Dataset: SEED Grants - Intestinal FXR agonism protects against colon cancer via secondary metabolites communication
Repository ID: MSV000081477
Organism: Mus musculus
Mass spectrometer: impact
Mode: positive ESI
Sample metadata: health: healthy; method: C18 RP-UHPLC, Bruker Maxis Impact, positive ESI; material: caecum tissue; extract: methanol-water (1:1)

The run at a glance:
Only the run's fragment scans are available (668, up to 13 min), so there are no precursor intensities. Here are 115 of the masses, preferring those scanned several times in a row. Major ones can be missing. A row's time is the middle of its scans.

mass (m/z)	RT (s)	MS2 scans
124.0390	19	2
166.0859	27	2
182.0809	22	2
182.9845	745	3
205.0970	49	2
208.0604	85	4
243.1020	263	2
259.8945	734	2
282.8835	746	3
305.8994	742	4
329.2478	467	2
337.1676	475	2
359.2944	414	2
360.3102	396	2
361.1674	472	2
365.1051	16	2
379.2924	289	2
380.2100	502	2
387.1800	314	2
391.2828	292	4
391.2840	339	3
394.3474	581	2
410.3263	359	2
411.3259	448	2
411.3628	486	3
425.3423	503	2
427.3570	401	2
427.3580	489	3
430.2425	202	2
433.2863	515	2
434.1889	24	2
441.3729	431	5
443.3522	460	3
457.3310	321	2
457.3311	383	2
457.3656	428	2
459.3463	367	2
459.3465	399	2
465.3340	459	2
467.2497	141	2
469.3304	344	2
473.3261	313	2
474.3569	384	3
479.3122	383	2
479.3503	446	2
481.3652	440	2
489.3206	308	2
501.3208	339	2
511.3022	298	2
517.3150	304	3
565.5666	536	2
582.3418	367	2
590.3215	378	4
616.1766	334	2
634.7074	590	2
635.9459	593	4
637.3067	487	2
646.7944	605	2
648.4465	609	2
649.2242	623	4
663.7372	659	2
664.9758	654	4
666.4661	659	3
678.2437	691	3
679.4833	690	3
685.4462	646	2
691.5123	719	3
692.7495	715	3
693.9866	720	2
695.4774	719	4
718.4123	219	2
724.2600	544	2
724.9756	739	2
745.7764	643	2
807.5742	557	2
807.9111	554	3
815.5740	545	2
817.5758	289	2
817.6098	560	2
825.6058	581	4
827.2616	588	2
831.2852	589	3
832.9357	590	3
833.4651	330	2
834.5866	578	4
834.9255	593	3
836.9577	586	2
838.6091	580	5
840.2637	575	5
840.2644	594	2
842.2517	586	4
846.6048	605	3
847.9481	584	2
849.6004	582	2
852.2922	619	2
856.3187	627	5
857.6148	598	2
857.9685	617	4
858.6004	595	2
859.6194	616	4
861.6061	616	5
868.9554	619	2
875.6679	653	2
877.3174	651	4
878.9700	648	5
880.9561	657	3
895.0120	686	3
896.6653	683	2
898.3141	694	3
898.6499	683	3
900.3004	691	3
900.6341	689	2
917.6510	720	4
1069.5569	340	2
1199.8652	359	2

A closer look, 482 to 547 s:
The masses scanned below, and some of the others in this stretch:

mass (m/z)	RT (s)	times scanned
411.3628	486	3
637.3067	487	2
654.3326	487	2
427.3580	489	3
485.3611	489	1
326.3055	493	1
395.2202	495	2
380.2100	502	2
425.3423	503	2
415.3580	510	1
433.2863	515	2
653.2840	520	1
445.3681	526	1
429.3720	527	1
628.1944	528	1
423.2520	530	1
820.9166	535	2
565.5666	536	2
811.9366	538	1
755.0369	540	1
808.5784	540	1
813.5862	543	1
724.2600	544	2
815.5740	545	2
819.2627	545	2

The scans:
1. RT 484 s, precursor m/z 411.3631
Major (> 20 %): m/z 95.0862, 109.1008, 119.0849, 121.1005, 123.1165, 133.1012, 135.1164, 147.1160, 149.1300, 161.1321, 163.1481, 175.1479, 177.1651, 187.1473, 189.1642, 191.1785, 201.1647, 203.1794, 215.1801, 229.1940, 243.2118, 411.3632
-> C29H47O+; most likely C29H46O as [M+H]+. No structure assigned.
Peaks:
- 411.3632: C29H47O+ precursor
- 229.1940: C17H25+
- 203.1794: C15H23+
- 191.1785: C14H23+
- 187.1473: C14H19+
- 175.1479: C13H19+
- 163.1481: C12H19+
- 161.1321: C12H17+
- 147.1160: C11H15+
- 135.1164: C10H15+
- 133.1012: C10H13+
- 123.1165: C9H15+
- 121.1005: C9H13+
- 119.0849: C9H11+
- 109.1008: C8H13+
- 95.0862: C7H11+
Ranked candidates for C29H46O [M+H]+:
- CC1(C)CCC2CCC3(C)C(=CCC4C5(C)CCC(=O)C(C)(C)C5CCC43C)C2C1: 0.29
- CC1CCC2(C)CCC3(C)C(=CCC4C5(C)CCC(=O)C(C)C5CCC43C)C2C1C: 0.03
- something else: 0.68

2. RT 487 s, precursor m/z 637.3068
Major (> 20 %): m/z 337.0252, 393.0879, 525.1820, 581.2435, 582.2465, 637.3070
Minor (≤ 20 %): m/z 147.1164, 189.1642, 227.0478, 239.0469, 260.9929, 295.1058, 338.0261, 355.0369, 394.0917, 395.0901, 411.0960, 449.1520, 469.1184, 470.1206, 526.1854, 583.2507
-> Tentative composition C33H51O8P2+.
Peaks:
- 637.3070: C33H51O8P2+ precursor
- 581.2435: C29H43O8P2+ (C4H8 lost)
- 337.0252: C18H10O5P+
- 239.0469: C11H12O4P+
- 147.1164: C11H15+
Ranked candidates for C33H50O8P2 [M+H]+:
- CC(C)(C)c1ccc(OP2(=O)OCC3(CO2)COP(=O)(Oc2ccc(C(C)(C)C)cc2C(C)(C)C)OC3)c(C(C)(C)C)c1: 0.47
- something else: 0.53

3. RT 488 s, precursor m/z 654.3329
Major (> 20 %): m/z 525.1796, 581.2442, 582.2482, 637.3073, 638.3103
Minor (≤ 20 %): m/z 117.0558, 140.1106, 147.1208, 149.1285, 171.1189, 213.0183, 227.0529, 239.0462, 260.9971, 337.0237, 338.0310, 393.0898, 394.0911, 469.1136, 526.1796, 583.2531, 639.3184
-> Tentative composition C33H54NO8P2+. This spectrum alone may not be enough to confirm it.

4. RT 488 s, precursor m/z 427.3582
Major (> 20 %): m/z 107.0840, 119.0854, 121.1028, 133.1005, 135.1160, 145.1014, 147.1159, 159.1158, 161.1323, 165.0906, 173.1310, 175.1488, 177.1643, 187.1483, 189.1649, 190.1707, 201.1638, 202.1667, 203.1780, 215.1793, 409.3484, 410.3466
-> Ion formula C29H47O2+; adduct and structure open.
Peaks:
- 215.1793: C16H23+
- 203.1780: C15H23+
- 201.1638: C15H21+
- 187.1483: C14H19+
- 173.1310: C13H17+
- 165.0906: C10H13O2+
- 161.1323: C12H17+
- 159.1158: C12H15+
- 147.1159: C11H15+
- 145.1014: C11H13+
- 135.1160: C10H15+
- 133.1005: C10H13+
- 119.0854: C9H11+

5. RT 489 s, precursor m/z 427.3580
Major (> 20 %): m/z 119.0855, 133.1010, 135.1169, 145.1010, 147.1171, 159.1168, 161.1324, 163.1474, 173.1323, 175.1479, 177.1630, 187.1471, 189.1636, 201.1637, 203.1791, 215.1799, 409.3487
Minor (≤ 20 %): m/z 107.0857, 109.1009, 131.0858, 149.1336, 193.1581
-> Ion formula C29H47O2+; adduct and structure open.
Peaks:
- 203.1791: C15H23+
- 201.1637: C15H21+
- 193.1581: C13H21O+
- 189.1636: C14H21+
- 187.1471: C14H19+
- 177.1630: C13H21+
- 175.1479: C13H19+
- 173.1323: C13H17+
- 163.1474: C12H19+
- 161.1324: C12H17+
- 159.1168: C12H15+
- 147.1171: C11H15+
- 145.1010: C11H13+
- 135.1169: C10H15+
- 133.1010: C10H13+
- 131.0858: C10H11+
- 119.0855: C9H11+
- 109.1009: C8H13+
- 107.0857: C8H11+

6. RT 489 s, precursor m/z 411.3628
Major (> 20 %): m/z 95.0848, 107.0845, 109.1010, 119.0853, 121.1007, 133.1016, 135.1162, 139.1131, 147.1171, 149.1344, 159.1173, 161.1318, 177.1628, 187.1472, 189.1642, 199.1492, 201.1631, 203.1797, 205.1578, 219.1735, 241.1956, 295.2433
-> Tentative composition C29H47O+.
Peaks:
- 219.1735: C15H23O+
- 205.1578: C14H21O+
- 203.1797: C15H23+
- 201.1631: C15H21+
- 187.1472: C14H19+
- 177.1628: C13H21+
- 161.1318: C12H17+
- 159.1173: C12H15+
- 147.1171: C11H15+
- 135.1162: C10H15+
- 133.1016: C10H13+
- 121.1007: C9H13+
- 119.0853: C9H11+
- 109.1010: C8H13+
- 107.0845: C8H11+
- 95.0848: C7H11+

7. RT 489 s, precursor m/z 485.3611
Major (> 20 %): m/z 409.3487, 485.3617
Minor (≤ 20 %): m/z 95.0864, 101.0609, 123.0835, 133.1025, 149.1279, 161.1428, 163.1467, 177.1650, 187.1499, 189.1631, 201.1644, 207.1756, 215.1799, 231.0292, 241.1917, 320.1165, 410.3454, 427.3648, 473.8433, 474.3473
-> Ion formula C31H49O4+; adduct and structure open.

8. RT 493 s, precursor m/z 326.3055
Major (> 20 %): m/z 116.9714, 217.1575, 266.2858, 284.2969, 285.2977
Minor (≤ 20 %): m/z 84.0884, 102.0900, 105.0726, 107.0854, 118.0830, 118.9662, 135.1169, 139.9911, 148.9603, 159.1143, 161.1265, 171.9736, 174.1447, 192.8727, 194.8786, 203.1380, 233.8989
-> Ion formula C20H40NO2+; adduct and structure open.

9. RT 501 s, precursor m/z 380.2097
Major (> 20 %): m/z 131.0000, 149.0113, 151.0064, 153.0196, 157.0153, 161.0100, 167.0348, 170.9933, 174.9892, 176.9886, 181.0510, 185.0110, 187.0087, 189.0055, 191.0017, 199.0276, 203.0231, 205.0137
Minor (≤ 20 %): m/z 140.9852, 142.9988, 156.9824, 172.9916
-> Reads as metal adduct ion.

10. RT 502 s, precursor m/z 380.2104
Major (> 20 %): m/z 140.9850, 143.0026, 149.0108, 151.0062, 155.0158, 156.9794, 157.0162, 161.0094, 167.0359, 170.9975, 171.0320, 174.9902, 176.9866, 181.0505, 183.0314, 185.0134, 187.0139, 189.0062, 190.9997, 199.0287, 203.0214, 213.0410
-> Reads as metal adduct ion.

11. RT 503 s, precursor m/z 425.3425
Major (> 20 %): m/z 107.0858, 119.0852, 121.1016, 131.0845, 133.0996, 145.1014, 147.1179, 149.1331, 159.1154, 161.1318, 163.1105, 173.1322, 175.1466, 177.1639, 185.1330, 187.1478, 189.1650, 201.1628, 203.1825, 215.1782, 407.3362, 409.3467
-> Ion formula C29H45O2+; adduct and structure open.
Peaks:
- 215.1782: C16H23+
- 201.1628: C15H21+
- 187.1478: C14H19+
- 177.1639: C13H21+
- 175.1466: C13H19+
- 173.1322: C13H17+
- 163.1105: C11H15O+
- 161.1318: C12H17+
- 159.1154: C12H15+
- 145.1014: C11H13+
- 131.0845: C10H11+
- 121.1016: C9H13+
- 119.0852: C9H11+
- 107.0858: C8H11+

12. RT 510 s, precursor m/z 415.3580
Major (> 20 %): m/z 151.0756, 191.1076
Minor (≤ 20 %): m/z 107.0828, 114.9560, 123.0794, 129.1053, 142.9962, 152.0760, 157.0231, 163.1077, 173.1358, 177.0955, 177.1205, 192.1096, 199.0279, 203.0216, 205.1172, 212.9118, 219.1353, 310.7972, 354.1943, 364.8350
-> Tentative composition C28H47O2+. This scan alone may not settle the call.
Peaks:
- 151.0756: C9H11O2+
Ranked candidates for C28H46O2 [M+H]+:
- dehydro-gamma-tocopherol, Cc1c(O)cc2c(c1C)OC(C)(CCCC(C)CCCC(C)CCCC(C)C)C=C2: 0.15
- CC(C)=CCCC(C)CCCC(C)CCCC1(C)CCc2cc(O)c(C)c(C)c2O1: 0.05
- CC(=CCCC1(C)CCc2cc(O)c(C)c(C)c2O1)CCCC(C)CCCC(C)C: 0.05
- CC(=CCCC(C)CCCC1(C)CCc2cc(O)c(C)c(C)c2O1)CCCC(C)C: 0.04
- CC(C)=CCCC(C)CCCC(C)CCCC1(C)CCc2c(C)c(O)cc(C)c2O1: 0.03
- something else: 0.68

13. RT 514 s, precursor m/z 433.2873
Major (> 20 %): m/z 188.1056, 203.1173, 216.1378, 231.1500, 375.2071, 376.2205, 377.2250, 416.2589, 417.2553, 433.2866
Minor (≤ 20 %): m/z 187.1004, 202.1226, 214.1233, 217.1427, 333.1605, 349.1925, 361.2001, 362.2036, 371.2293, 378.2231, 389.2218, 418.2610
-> Losses from the precursor: NH3 to 416.2589, C4H8 to 377.2250. Formula: undetermined. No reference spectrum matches.

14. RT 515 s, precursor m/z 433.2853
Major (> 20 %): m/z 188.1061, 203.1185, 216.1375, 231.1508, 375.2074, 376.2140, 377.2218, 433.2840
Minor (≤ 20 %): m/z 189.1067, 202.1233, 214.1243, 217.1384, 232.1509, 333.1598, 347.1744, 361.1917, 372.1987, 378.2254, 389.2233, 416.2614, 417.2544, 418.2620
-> Tentative composition C28H37N2O2+. This scan alone may not settle the call.

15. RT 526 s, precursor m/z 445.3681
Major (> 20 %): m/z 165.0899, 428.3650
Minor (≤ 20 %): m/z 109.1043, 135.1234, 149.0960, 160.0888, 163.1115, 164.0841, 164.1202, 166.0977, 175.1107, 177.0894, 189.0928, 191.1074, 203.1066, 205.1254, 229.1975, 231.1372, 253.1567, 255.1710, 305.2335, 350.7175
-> Tentative composition C29H49O3+. Likely class: Prenol lipids.
Peaks:
- 428.3650: C29H48O2+•
- 231.1372: C15H19O2+
- 203.1066: C13H15O2+
- 175.1107: C12H15O+
- 165.0899: C10H13O2+
- 163.1115: C11H15O+
- 149.0960: C10H13O+
Ranked candidates for C29H48O3 [M+H]+:
- Cc1c(C)c2c(c(C)c1O)CC(=O)C(C)(CCCC(C)CCCC(C)CCCC(C)C)O2: 0.07
- Cc1c(C)c2c(c(C)c1O)CCC(C)(CCCC(C)CCCC(C)CCCC1(C)CO1)O2 (in silico): 0.06
- Cc1c(C)c2c(c(C)c1O)CCC(C)(CCCC(C)CCCC(C)CCCC(C)C=O)O2 (in silico): 0.05
- something else: 0.82

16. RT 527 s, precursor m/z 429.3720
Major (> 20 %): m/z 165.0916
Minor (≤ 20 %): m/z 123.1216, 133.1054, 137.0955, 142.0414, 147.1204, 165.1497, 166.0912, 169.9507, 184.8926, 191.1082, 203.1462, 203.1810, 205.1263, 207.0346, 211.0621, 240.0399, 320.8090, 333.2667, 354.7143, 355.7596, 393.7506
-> Tentative composition C29H49O2+.

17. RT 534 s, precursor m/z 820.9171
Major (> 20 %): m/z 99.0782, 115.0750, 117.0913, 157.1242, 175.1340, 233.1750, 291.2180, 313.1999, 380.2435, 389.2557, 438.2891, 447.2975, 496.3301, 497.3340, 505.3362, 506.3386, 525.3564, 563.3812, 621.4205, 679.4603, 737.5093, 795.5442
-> By mass alone: 117.0913 C6H13O2+, 115.0750 C6H11O2+. Formula: undetermined. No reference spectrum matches.

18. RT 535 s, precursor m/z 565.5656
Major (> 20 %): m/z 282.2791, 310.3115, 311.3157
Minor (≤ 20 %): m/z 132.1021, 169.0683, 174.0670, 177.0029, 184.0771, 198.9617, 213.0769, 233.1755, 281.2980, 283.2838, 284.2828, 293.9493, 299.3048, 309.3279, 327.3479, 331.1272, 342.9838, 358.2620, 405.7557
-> Ion formula C36H73N2O2+; adduct and structure open. This scan alone may not settle the call.

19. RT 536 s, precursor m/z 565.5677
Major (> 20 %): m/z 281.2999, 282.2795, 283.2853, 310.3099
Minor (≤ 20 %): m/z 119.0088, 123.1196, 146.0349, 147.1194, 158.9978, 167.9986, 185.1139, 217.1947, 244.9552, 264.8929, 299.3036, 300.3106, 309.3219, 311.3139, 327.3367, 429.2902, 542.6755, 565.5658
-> [M+H]+ of C36H72N2O2; probably N-[2-(hexadecanoylamino)ethyl]octadecanamide, CCCCCCCCCCCCCCCCCC(=O)NCCNC(=O)CCCCCCCCCCCCCCC or a near isomer. Likely class: Fatty Acyls. This scan alone may not settle the call.
Peaks:
- 565.5658: C36H73N2O2+ precursor
- 327.3367: C20H43N2O+
- 310.3099: C20H40NO+
- 299.3036: C18H39N2O+
- 282.2795: C18H36NO+
- 217.1947: C16H25+

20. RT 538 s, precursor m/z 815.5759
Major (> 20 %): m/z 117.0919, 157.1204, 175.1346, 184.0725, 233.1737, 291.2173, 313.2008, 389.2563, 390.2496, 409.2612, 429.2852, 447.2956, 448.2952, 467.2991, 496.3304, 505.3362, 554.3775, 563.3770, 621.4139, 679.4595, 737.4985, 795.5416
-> Tentative composition C40H84N2O12P+. This ion alone may not settle the call.
Peaks:
- 554.3775: C27H57NO8P+
- 505.3362: C26H49O9+
- 448.2952: C26H43NO3P+
- 390.2496: C22H34N2O4+•
- 313.2008: C17H29O5+
- 233.1737: C12H25O4+
- 184.0725: C5H15NO4P+

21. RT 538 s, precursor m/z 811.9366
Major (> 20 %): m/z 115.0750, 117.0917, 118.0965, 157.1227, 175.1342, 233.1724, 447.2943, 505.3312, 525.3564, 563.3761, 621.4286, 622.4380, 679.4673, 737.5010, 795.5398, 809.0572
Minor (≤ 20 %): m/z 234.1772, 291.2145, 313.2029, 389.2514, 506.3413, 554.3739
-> By mass alone: 118.0965 C4H12N3O+, 115.0750 C6H11O2+. Formula: undetermined. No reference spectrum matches.

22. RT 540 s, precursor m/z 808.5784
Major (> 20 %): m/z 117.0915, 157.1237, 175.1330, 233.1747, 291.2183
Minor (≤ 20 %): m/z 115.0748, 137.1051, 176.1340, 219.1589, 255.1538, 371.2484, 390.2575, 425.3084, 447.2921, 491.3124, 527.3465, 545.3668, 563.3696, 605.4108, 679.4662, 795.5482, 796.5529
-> Tentative composition C42H82NO13+.
Peaks:
- 545.3668: C29H53O9+
- 447.2921: C23H43O8+
- 425.3084: C21H45O8+
- 291.2183: C18H29NO2+•
- 233.1747: C12H25O4+
- 219.1589: C11H23O4+
- 175.1330: C9H19O3+
- 117.0915: C6H13O2+
- 115.0748: C6H11O2+

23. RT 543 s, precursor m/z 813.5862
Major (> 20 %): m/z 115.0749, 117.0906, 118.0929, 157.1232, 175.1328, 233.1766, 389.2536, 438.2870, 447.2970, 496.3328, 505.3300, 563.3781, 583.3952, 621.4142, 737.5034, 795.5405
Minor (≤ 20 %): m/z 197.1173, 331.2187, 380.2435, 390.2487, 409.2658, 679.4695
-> By mass alone: 117.0906 C6H13O2+, 115.0749 C6H11O2+. Formula: undetermined. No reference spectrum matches.

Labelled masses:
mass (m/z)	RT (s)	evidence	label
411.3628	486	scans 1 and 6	probably C29H46O [M+H]+
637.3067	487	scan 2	tentatively C33H51O8P2+
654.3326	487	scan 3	tentatively C33H54NO8P2+
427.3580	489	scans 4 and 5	C29H47O2+
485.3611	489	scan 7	probably C31H49O4+
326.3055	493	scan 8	probably C20H40NO2+
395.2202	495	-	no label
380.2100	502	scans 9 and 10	probably a metal adduct ion
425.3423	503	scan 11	C29H45O2+
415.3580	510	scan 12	tentatively C28H47O2+
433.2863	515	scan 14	tentatively C28H37N2O2+
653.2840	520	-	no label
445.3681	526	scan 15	tentatively C29H49O3+
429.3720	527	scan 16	tentatively C29H49O2+
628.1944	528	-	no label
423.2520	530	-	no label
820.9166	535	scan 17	no label
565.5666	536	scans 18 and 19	likely N-[2-(hexadecanoylamino)ethyl]octadecanamide or an isomer, C36H72N2O2 [M+H]+, usually a lab contaminant
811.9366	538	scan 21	no label
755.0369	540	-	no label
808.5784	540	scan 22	tentatively C42H82NO13+
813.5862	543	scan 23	no label
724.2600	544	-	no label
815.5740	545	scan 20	tentatively C40H84N2O12P+
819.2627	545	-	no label